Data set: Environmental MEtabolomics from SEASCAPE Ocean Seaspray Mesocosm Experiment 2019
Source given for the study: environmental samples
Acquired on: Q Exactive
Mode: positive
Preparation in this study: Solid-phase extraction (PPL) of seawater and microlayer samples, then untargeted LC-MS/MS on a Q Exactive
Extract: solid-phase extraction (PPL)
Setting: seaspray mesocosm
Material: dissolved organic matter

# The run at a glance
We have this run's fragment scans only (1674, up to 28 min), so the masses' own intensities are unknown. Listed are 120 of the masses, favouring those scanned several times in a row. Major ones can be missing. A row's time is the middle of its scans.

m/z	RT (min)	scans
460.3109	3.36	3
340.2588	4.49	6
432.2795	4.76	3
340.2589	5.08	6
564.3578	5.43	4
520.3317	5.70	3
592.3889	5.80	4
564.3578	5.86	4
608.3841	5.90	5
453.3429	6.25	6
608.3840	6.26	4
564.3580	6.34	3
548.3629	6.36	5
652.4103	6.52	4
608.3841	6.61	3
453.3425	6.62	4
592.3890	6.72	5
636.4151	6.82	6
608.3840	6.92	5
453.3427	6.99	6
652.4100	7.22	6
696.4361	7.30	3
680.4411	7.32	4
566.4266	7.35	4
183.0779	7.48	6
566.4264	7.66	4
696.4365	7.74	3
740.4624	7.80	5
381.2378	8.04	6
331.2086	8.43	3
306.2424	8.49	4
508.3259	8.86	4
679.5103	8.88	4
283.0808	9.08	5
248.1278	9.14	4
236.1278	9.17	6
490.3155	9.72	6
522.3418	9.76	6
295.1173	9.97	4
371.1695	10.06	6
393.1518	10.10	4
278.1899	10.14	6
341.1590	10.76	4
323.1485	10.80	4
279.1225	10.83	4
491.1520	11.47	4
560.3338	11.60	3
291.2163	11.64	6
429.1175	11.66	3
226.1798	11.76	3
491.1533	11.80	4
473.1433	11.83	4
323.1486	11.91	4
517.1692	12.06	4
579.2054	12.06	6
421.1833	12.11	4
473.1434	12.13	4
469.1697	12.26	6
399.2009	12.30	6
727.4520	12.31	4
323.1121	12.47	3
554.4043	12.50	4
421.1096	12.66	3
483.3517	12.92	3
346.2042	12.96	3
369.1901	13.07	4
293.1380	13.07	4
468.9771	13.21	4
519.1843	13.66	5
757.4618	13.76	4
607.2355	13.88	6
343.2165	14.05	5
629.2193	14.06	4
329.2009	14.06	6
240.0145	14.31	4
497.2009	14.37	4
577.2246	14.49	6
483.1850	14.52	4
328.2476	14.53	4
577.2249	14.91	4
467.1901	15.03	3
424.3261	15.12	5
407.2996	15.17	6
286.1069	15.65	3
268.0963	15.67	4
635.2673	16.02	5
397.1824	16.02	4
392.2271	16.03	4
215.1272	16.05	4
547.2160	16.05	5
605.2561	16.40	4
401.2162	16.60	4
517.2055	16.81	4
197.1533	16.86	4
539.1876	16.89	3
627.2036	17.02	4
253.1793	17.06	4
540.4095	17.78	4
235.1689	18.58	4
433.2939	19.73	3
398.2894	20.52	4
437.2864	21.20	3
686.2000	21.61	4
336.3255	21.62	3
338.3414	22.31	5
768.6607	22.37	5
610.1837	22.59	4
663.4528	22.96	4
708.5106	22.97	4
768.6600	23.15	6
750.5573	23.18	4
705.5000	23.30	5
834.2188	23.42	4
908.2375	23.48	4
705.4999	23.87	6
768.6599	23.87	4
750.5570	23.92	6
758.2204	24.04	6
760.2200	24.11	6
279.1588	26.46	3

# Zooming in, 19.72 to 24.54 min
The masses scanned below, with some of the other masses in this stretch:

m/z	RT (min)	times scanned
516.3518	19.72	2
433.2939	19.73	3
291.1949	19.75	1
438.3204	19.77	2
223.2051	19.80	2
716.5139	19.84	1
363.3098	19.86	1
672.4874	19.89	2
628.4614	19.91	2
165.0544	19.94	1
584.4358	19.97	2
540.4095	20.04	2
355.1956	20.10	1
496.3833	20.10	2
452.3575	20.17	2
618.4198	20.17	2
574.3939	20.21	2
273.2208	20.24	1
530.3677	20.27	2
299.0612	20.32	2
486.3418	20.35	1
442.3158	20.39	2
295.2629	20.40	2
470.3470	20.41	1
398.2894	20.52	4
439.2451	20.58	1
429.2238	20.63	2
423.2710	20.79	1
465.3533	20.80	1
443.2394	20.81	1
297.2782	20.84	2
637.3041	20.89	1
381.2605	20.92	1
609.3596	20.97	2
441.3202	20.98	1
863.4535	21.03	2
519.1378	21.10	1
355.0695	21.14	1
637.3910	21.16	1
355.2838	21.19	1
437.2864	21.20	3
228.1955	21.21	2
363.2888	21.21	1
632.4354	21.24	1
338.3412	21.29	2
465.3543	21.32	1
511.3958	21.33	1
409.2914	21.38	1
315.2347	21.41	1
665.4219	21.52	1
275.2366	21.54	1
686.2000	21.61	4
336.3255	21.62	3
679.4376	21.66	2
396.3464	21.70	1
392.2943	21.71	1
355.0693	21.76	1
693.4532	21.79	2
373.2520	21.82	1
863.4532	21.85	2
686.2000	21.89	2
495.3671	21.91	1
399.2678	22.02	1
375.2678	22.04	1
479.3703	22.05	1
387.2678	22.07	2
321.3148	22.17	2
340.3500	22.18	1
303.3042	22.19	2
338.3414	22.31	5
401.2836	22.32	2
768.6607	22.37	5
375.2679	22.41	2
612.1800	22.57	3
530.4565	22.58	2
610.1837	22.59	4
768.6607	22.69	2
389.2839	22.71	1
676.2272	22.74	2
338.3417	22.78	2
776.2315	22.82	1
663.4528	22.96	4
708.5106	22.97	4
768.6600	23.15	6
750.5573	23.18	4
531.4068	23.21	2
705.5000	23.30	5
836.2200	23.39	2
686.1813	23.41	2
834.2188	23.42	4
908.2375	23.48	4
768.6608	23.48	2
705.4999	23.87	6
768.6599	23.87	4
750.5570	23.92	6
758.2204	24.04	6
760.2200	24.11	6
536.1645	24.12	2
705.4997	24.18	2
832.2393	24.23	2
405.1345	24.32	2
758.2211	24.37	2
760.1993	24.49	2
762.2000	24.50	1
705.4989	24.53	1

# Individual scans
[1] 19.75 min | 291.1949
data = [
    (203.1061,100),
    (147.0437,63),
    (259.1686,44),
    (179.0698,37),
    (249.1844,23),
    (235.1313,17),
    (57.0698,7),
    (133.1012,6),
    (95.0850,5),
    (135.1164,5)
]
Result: [M+H]+ of C18H26O3; best candidate, uncertain: COC(=O)C=Cc1cc(C(C)(C)C)c(O)c(C(C)(C)C)c1. (p = 0.55).
Possible structures for C18H26O3 [M+H]+ (probability):
COC(=O)C=Cc1cc(C(C)(C)C)c(O)c(C(C)(C)C)c1 0.55
COC(=O)C=Cc1cc(C(C)(C)C)cc(C(C)(C)C)c1O 0.09
not listed 0.36
Peaks:
57.0698 C4H9+
95.0850 C7H11+
133.1012 C10H13+
135.1164 C10H15+
147.0437 C9H7O2+
179.0698 C10H11O3+
203.1061 C13H15O2+ loss of C5H12O
235.1313 C14H19O3+ loss of C4H8
249.1844 C16H25O2+ loss of C2H2O
259.1686 C17H23O2+ loss of CH4O

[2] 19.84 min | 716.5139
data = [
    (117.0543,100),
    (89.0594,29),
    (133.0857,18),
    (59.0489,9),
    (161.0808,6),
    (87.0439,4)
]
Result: [M+NH4]+ of C35H70O13; a weak lead is CCCCCCCCCCCCOCCOCCOCCOCCOCCOCCOCCOCCOCCOCCOCC(=O)OC or something close to it. (p = 0.64).
Peaks:
59.0489 C3H7O+
87.0439 C4H7O2+
89.0594 C4H9O2+
117.0543 C5H9O3+
133.0857 C6H13O3+
161.0808 C7H13O4+

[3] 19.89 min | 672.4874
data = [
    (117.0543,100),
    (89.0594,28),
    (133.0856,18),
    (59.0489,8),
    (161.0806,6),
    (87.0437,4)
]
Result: [M+NH4]+ of C33H66O12; a weak lead is CCCCCCCCCCCCOCCOCCOCCOCCOCCOCCOCCOCCOCCOCC(=O)OC or something close to it. (p = 0.69).
Peaks:
59.0489 C3H7O+
87.0437 C4H7O2+
89.0594 C4H9O2+
117.0543 C5H9O3+
133.0856 C6H13O3+
161.0806 C7H13O4+

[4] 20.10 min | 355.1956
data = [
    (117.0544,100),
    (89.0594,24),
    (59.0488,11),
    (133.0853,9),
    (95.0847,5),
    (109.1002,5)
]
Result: [M+H]+ of C15H30O9; best candidate, uncertain: COC(=O)COCCOCCOCCOCCOCCOCCO. (p = 0.59).
Possible structures for C15H30O9 [M+H]+ (probability):
COC(=O)COCCOCCOCCOCCOCCOCCO 0.59
not listed 0.41
Peaks:
59.0488 C3H7O+
89.0594 C4H9O2+
95.0847 C7H11+
109.1002 C8H13+
117.0544 C5H9O3+
133.0853 C6H13O3+

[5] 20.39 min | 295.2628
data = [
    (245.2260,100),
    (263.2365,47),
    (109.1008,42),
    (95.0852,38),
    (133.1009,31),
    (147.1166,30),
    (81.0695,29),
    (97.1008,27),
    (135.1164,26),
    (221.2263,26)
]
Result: Ion formula C19H35O2+; adduct and structure open. (p = 1.00). Class: Fatty Acyls.
Peaks:
81.0695 C6H9+
95.0852 C7H11+
97.1008 C7H13+
109.1008 C8H13+
133.1009 C10H13+
135.1164 C10H15+
147.1166 C11H15+
221.2263 C16H29+ loss of C3H6O2
245.2260 C18H29+
263.2365 C18H31O+ loss of CH4O

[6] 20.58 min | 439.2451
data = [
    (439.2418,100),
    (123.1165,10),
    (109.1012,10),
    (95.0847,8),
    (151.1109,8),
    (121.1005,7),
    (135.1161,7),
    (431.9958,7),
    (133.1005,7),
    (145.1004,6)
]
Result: Best ion formula, uncertain: C25H36NaO5+. This scan alone may not settle the call. (p = 0.69).
Peaks:
95.0847 C7H11+
109.1012 C8H13+
121.1005 C9H13+
123.1165 C9H15+
133.1005 C10H13+
135.1161 C10H15+
145.1004 C11H13+
151.1109 C10H15O+
439.2418 precursor

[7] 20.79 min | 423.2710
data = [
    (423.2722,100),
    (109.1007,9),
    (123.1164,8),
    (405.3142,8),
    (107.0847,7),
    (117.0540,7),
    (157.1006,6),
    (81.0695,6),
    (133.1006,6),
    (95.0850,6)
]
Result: Best ion formula, uncertain: C22H40NaO6+. This scan alone may not settle the call. (p = 0.79).
Peaks:
81.0695 C6H9+
95.0850 C7H11+
107.0847 C8H11+
109.1007 C8H13+
117.0540 C5H9O3+
123.1164 C9H15+
133.1006 C10H13+
157.1006 C12H13+
423.2722 precursor

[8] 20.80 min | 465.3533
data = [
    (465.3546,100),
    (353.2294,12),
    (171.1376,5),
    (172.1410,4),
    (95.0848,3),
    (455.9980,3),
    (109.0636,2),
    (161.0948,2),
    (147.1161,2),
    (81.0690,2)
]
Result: Ion C26H50NaO5+, likely [M+Na]+ of C26H50O5; structure open. (p = 0.89). Class: Fatty Acyls. This scan alone may not settle the call.
Peaks:
81.0690 C6H9+
95.0848 C7H11+
109.0636 C7H9O+
147.1161 C11H15+
161.0948 C11H13O+
171.1376 C10H19O2+
353.2294 C18H34NaO5+
465.3546 precursor

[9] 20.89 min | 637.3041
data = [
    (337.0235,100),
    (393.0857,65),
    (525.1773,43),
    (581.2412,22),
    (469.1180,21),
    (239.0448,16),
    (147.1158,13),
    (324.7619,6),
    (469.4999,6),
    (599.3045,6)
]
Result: Ion C33H51O8P2+, likely [M+H]+ of C33H50O8P2; structure open. (p = 0.75).
Possible structures for C33H50O8P2 [M+H]+ (probability):
CC(C)(C)c1ccc(OP2(=O)OCC3(CO2)COP(=O)(Oc2ccc(C(C)(C)C)cc2C(C)(C)C)OC3)c(C(C)(C)C)c1 0.48
not listed 0.52
Peaks:
147.1158 C11H15+
239.0448 C4H17O7P2+
337.0235 C11H15O8P2+
393.0857 C15H23O8P2+
525.1773 C25H35O8P2+
581.2412 C29H43O8P2+ loss of C4H8

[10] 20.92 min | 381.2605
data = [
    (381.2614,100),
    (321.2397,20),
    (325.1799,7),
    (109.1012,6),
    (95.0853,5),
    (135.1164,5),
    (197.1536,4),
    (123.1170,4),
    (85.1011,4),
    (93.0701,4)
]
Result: Best ion formula, uncertain: C20H38NaO5+. This ion alone may not settle the call. (p = 0.74).
Peaks:
85.1011 C6H13+
93.0701 C7H9+
95.0853 C7H11+
109.1012 C8H13+
123.1170 C9H15+
135.1164 C10H15+
197.1536 C12H21O2+
321.2397 C18H34NaO3+ loss of C2H4O2
381.2614 precursor

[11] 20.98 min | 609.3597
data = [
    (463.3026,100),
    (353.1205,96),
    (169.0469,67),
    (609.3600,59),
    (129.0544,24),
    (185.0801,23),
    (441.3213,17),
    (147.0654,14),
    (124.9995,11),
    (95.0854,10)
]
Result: Best ion formula, uncertain: C31H54NaO10+.
Peaks:
95.0854 C7H11+
129.0544 C6H9O3+
147.0654 C6H11O4+
169.0469 C6H10NaO4+
185.0801 C9H13O4+
353.1205 C15H22NaO8+
441.3213 C25H45O6+
463.3026 C25H44NaO6+
609.3600 precursor

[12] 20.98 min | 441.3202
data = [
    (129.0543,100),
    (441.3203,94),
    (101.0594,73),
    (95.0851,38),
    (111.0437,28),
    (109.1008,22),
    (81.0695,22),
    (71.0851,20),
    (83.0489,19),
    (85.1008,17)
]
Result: Best ion formula, uncertain: C25H45O6+.
Peaks:
71.0851 C5H11+
81.0695 C6H9+
83.0489 C5H7O+
85.1008 C6H13+
95.0851 C7H11+
101.0594 C5H9O2+
109.1008 C8H13+
111.0437 C6H7O2+
129.0543 C6H9O3+
441.3203 precursor

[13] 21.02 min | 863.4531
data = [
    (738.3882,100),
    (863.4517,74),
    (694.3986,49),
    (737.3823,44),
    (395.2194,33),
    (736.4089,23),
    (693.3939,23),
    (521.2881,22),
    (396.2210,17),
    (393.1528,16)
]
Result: Ion formula C47H68NaO13+; adduct and structure open. This ion alone may not settle the call.

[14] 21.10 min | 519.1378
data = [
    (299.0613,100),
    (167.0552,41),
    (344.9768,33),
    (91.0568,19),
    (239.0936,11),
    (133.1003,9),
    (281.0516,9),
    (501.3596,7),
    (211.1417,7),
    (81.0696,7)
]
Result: Reads as siloxane background ion. (p = 0.95)

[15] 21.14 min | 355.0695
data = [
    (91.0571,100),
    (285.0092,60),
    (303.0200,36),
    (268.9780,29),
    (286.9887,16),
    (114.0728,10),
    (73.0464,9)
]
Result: Reads as siloxane background ion. (p = 0.95)

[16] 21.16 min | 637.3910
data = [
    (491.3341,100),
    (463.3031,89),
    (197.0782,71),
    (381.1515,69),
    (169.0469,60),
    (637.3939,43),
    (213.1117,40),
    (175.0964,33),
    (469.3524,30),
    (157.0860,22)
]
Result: Best ion formula, uncertain: C33H58NaO10+.
Peaks:
157.0860 C8H13O3+
169.0469 C6H10NaO4+
175.0964 C8H15O4+
197.0782 C8H14NaO4+
213.1117 C11H17O4+
381.1515 C17H26NaO8+
469.3524 C27H49O6+
491.3341 C27H48NaO6+
637.3939 precursor

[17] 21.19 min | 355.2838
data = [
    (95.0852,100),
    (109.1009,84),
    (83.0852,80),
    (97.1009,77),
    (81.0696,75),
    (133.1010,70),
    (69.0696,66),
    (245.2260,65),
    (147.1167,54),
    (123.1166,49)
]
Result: Ion C21H39O4+, likely [M+H]+ of C21H38O4; structure open. (p = 0.94).
Peaks:
69.0696 C5H9+
81.0696 C6H9+
83.0852 C6H11+
95.0852 C7H11+
97.1009 C7H13+
109.1009 C8H13+
123.1166 C9H15+
133.1010 C10H13+
147.1167 C11H15+
245.2260 C18H29+

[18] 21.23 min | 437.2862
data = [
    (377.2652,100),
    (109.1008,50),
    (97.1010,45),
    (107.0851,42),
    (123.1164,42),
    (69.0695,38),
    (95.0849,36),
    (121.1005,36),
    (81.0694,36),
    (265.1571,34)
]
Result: Neutral losses: C2H4O2 to 377.2652. Low-mass fragments fit 123.1164 C9H15+, 121.1005 C9H13+, 109.1008 C8H13+, 107.0851 C8H11+, 97.1010 C7H13+, 95.0849 C7H11+, 81.0694 C6H9+, 69.0695 C5H9+.

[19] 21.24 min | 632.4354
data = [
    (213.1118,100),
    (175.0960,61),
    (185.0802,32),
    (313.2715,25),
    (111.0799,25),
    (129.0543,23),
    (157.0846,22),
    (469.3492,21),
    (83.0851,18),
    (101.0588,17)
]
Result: Best ion formula, uncertain: C33H62NO10+.
Peaks:
83.0851 C6H11+
101.0588 C5H9O2+
111.0799 C7H11O+
129.0543 C6H9O3+
157.0846 C8H13O3+
175.0960 C8H15O4+
185.0802 C9H13O4+
213.1118 C11H17O4+

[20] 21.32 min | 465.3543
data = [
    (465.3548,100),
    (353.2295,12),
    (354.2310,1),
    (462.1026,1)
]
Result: Ion C26H50NaO5+, likely [M+Na]+ of C26H50O5; structure open. (p = 0.96). Class: Fatty Acyls.
Peaks:
353.2295 C18H34NaO5+
465.3548 precursor

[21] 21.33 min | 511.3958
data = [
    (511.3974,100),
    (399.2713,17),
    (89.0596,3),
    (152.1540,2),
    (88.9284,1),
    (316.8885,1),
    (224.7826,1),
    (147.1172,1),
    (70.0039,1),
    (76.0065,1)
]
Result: Best ion formula, uncertain: C28H56NaO6+. (p = 0.79).
Peaks:
147.1172 C11H15+
399.2713 C20H40NaO6+
511.3974 precursor

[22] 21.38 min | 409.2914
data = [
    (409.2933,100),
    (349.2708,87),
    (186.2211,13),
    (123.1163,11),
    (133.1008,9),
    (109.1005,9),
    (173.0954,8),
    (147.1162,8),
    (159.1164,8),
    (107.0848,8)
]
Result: Neutral losses: C2H4O2 to 349.2708. Low-mass fragments fit 159.1164 C12H15+, 147.1162 C11H15+, 133.1008 C10H13+, 123.1163 C9H15+, 109.1005 C8H13+, 107.0848 C8H11+.

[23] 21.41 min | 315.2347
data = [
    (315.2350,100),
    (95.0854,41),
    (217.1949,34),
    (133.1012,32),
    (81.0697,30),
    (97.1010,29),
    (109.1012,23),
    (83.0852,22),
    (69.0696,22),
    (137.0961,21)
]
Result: Candidate ion formulas, none certain: C18H35O2S+ 0.86. If C18H35O2S+: fragment formulas: 217.1949 C16H25+, 137.0961 C9H13O+, 133.1012 C10H13+, 109.1012 C8H13+, 97.1010 C7H13+, 95.0854 C7H11+, 83.0852 C6H11+, 81.0697 C6H9+, 69.0696 C5H9+.

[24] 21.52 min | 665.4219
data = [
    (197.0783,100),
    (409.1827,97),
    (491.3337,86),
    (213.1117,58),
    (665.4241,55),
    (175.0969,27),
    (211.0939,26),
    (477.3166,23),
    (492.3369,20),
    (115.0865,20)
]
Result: Low-mass fragments fit 115.0865 C5H11N2O+.

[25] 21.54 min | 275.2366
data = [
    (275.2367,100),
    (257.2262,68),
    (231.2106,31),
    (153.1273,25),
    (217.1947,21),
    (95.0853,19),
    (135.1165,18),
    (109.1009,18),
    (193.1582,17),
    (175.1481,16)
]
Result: Level 3: related to the [M+H-2H2O]+ ion of 5-hydroxyculmorin, CC1(C)C(O)CCC2(C)C3C(O)CC2(C)C(O)C31, with +C4H8 (+56.0626 Da). (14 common, 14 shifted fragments) That gives C19H31O+. The formula is firmer than the structure.
Peaks:
95.0853 C7H11+
109.1009 C8H13+
135.1165 C10H15+
153.1273 C10H17O+
175.1481 C13H19+
193.1582 C13H21O+ loss of C6H10
217.1947 C16H25+ loss of C3H6O
231.2106 C17H27+ loss of C2H4O
257.2262 C19H29+ loss of H2O
275.2367 precursor

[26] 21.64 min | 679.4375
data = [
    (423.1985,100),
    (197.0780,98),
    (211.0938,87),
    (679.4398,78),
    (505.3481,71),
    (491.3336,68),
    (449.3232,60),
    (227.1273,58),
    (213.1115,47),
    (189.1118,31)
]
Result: Best ion formula, uncertain: C36H64NaO10+.
Peaks:
189.1118 C9H17O4+
197.0780 C8H14NaO4+
211.0938 C9H16NaO4+
213.1115 C11H17O4+
227.1273 C12H19O4+
423.1985 C20H32NaO8+
449.3232 C25H46NaO5+
491.3336 C27H48NaO6+
505.3481 C28H50NaO6+
679.4398 precursor

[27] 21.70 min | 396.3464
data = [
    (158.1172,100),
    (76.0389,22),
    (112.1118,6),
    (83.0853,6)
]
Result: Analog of Leu-C16:0 (CCCCCCCCCCCCCCCC(=O)NC(CC(C)C)C(=O)O); mass difference +26.0157, +C2H2. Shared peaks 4, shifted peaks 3. That gives C24H45NO3 ([M+H]+). The formula is firmer than the structure.
Peaks:
83.0853 C6H11+
112.1118 C7H14N+
158.1172 C8H16NO2+

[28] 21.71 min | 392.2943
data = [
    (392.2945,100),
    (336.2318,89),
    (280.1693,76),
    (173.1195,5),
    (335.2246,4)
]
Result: Ion C27H38NO+, likely [M+H]+ of C27H37NO; structure open. (p = 0.81).
Peaks:
280.1693 C19H22NO+
336.2318 C23H30NO+ loss of C4H8
392.2945 precursor

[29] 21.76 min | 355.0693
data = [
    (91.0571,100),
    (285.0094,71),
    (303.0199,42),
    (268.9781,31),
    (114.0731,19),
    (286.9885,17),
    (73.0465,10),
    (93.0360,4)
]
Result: Reads as siloxane background ion. (p = 0.95)

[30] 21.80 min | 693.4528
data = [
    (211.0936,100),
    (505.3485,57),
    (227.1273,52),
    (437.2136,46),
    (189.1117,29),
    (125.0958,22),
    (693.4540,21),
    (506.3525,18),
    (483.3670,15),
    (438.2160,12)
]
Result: Best ion formula, uncertain: C37H66NaO10+.
Peaks:
125.0958 C8H13O+
189.1117 C9H17O4+
211.0936 C9H16NaO4+
227.1273 C12H19O4+
437.2136 C21H34NaO8+
483.3670 C28H51O6+
505.3485 C28H50NaO6+
693.4540 precursor

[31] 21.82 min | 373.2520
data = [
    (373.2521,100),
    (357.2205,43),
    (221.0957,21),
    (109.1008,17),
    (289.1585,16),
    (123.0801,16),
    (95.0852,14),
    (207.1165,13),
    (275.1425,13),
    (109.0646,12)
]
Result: Formula only (level 4): ion C27H33O+; adduct uncertain.
Peaks:
95.0852 C7H11+
109.0646 C7H9O+
109.1008 C8H13+
123.0801 C8H11O+
207.1165 C16H15+
221.0957 C16H13O+
275.1425 C20H19O+ loss of C7H14
289.1585 C21H21O+ loss of C6H12
357.2205 C26H29O+ loss of CH4
373.2521 precursor

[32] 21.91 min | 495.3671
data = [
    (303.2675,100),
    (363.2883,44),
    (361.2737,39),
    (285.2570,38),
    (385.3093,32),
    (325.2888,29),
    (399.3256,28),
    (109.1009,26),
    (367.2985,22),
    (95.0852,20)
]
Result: Ion C29H51O6+, likely [M+H]+ of C29H50O6; structure open. (p = 0.92).
Peaks:
95.0852 C7H11+
109.1009 C8H13+
285.2570 C21H33+
303.2675 C21H35O+
361.2737 C23H37O3+
363.2883 C23H39O3+
367.2985 C26H39O+
385.3093 C26H41O2+
399.3256 C27H43O2+

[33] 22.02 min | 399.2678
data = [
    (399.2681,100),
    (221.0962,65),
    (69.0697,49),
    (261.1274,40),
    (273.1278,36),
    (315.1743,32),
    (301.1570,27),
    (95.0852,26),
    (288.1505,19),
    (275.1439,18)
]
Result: Low-mass fragments fit 95.0852 C7H11+, 69.0697 C5H9+.

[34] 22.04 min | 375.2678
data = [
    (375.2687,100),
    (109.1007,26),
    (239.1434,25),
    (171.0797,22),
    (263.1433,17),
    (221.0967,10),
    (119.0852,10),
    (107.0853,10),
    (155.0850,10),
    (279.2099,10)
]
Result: Best ion formula, uncertain: C27H35O+. This scan alone may not settle the call. (p = 0.79).
Peaks:
107.0853 C8H11+
109.1007 C8H13+
119.0852 C9H11+
155.0850 C12H11+
171.0797 C12H11O+
239.1434 C17H19O+
263.1433 C19H19O+
279.2099 C21H27+ loss of C6H8O
375.2687 precursor

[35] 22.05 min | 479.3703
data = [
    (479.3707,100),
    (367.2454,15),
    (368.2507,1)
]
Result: Best ion formula, uncertain: C27H52NaO5+. (p = 0.81).
Peaks:
367.2454 C19H36NaO5+
479.3707 precursor

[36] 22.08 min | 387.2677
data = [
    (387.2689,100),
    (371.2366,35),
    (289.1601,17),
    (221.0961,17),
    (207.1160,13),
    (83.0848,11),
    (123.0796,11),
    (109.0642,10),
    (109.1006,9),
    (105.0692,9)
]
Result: Low-mass fragments fit 109.1006 C8H13+, 109.0642 C7H9O+, 105.0692 C8H9+.

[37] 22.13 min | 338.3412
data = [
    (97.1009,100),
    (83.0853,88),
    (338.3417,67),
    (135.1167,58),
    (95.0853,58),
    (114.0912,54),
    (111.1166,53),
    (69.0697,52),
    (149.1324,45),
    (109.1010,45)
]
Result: Ion C22H44NO+, likely [M+H]+ of C22H43NO; structure open. (p = 0.96). Class: Fatty Acyls.
Peaks:
69.0697 C5H9+
83.0853 C6H11+
95.0853 C7H11+
97.1009 C7H13+
109.1010 C8H13+
111.1166 C8H15+
114.0912 C6H12NO+
135.1167 C10H15+
149.1324 C11H17+
338.3417 precursor

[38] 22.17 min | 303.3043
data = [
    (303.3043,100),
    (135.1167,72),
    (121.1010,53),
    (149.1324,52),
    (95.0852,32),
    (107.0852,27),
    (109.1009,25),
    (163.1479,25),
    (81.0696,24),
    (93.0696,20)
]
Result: Ion formula C22H39+; adduct and structure open. (p = 1.00).
Possible structures for C22H38 [M+H]+ (probability):
CCC=CCC=CCC=CCC=CCCCCCCCCC (in silico) 0.11
not listed 0.89
Peaks:
81.0696 C6H9+
93.0696 C7H9+
95.0852 C7H11+
107.0852 C8H11+
109.1009 C8H13+
121.1010 C9H13+
135.1167 C10H15+
149.1324 C11H17+
163.1479 C12H19+
303.3043 precursor

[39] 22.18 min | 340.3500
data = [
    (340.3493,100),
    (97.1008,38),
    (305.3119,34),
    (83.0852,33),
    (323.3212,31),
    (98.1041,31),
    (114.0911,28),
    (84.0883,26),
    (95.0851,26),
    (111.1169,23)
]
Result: Neutral losses: H2O + NH3 to 305.3119. Low-mass fragments fit 114.0911 C6H12NO+, 111.1169 C8H15+, 97.1008 C7H13+, 95.0851 C7H11+, 83.0852 C6H11+.

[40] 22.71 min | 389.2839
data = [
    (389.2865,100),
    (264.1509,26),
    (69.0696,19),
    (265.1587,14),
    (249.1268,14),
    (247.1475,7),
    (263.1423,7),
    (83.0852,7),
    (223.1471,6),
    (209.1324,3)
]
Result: Candidate ion formulas, none certain: C28H37O+ 0.66. If C28H37O+: peaks explained: 265.1587 C19H21O+, 263.1423 C19H19O+, 249.1268 C18H17O+, 247.1475 C19H19+, 223.1471 C17H19+, 209.1324 C16H17+, 83.0852 C6H11+, 69.0696 C5H9+.

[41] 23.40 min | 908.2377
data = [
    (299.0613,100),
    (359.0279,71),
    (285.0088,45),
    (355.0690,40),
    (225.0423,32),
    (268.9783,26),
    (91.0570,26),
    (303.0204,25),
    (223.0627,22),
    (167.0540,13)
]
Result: Reads as siloxane background ion. (p = 0.95)

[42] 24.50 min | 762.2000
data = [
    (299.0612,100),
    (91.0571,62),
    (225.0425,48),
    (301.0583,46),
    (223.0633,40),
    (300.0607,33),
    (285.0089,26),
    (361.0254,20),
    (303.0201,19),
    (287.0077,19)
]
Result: Reads as siloxane background ion. (p = 0.95)

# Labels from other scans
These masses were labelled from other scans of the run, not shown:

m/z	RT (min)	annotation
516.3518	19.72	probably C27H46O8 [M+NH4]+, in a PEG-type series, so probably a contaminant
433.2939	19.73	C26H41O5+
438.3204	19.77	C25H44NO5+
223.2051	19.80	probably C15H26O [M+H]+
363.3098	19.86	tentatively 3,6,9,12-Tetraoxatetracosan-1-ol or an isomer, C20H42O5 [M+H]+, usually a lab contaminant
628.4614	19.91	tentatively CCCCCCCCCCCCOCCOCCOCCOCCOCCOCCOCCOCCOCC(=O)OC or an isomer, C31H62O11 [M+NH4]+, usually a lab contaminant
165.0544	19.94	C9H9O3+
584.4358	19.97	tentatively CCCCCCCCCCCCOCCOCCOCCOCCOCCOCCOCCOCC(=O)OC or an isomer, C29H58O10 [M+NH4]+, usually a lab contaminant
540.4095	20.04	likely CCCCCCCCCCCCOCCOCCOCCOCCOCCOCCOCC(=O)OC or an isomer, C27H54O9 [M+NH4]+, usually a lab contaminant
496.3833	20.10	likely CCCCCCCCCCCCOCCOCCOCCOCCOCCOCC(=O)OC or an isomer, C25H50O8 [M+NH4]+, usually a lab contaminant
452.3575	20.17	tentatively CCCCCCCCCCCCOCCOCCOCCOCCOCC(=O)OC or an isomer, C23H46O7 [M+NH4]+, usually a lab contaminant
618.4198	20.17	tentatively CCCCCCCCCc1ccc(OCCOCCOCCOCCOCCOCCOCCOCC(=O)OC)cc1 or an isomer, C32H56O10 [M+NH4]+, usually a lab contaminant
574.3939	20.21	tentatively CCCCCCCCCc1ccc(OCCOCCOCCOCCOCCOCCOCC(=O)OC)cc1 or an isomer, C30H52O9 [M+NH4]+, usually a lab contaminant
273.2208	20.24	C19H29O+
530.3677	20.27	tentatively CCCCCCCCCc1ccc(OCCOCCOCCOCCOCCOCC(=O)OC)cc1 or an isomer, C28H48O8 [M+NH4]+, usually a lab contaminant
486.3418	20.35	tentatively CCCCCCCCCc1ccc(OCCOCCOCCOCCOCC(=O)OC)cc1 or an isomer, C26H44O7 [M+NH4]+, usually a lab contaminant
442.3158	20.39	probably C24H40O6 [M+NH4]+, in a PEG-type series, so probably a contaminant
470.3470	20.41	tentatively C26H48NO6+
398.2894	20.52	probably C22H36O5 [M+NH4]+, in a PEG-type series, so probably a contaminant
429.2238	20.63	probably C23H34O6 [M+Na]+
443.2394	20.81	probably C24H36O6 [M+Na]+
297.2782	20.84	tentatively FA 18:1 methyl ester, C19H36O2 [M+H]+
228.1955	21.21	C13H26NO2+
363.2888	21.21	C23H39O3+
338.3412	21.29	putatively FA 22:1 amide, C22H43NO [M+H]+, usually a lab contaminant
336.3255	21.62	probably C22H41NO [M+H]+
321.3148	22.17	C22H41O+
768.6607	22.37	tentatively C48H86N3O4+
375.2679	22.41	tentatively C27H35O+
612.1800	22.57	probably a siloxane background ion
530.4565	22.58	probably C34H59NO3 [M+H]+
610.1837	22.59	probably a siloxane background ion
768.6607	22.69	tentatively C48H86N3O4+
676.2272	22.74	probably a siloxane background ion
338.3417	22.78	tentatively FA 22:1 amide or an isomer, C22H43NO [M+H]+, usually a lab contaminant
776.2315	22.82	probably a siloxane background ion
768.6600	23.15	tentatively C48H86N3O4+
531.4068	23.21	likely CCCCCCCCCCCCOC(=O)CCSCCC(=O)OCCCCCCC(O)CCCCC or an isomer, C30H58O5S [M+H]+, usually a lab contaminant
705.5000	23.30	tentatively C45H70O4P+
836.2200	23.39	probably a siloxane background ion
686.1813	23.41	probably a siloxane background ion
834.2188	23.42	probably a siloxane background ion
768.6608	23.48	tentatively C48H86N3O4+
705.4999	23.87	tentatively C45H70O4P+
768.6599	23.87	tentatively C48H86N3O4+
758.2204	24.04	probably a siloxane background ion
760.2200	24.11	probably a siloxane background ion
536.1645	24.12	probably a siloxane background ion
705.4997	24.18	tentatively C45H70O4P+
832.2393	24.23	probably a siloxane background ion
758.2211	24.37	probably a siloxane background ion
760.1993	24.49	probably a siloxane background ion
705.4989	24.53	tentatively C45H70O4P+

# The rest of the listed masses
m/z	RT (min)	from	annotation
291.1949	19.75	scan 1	tentatively COC(=O)C=Cc1cc(C(C)(C)C)c(O)c(C(C)(C)C)c1, C18H26O3 [M+H]+, usually a lab contaminant
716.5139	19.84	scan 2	tentatively CCCCCCCCCCCCOCCOCCOCCOCCOCCOCCOCCOCCOCCOCCOCC(=O)OC or an isomer, C35H70O13 [M+NH4]+, usually a lab contaminant
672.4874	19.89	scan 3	tentatively CCCCCCCCCCCCOCCOCCOCCOCCOCCOCCOCCOCCOCCOCC(=O)OC or an isomer, C33H66O12 [M+NH4]+, usually a lab contaminant
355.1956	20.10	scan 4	tentatively COC(=O)COCCOCCOCCOCCOCCOCCO, C15H30O9 [M+H]+, usually a lab contaminant
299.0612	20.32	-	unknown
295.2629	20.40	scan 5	C19H35O2+
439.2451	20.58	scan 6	tentatively C25H36NaO5+
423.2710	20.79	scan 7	tentatively C22H40NaO6+
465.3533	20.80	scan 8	probably C26H50O5 [M+Na]+
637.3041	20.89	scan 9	probably C33H50O8P2 [M+H]+
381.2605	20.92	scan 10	tentatively C20H38NaO5+
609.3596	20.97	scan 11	tentatively C31H54NaO10+
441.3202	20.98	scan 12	tentatively C25H45O6+
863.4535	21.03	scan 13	probably C47H68NaO13+
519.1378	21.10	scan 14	probably a siloxane background ion
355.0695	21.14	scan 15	probably a siloxane background ion
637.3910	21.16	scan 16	tentatively C33H58NaO10+
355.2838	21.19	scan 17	probably C21H38O4 [M+H]+
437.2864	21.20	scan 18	unknown
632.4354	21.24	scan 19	tentatively C33H62NO10+
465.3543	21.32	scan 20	probably C26H50O5 [M+Na]+
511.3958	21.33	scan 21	tentatively C28H56NaO6+
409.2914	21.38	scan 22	unknown
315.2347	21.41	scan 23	unknown
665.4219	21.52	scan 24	unknown
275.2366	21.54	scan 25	C19H31O+
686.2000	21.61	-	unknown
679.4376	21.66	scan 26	tentatively C36H64NaO10+
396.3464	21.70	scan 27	probably C24H45NO3 [M+H]+
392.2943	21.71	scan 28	probably C27H37NO [M+H]+
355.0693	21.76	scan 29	probably a siloxane background ion
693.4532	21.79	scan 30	tentatively C37H66NaO10+
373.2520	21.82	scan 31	C27H33O+
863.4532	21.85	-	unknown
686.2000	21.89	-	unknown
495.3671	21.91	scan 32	probably C29H50O6 [M+H]+
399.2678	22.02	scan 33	unknown
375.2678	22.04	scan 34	tentatively C27H35O+
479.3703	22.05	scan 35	tentatively C27H52NaO5+
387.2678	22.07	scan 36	unknown
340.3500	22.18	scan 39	unknown
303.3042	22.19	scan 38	C22H39+
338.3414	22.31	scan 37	probably C22H43NO [M+H]+
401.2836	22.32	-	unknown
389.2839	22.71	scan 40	unknown
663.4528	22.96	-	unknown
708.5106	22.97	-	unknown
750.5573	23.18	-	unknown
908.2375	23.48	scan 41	probably a siloxane background ion
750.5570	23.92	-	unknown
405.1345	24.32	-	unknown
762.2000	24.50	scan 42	probably a siloxane background ion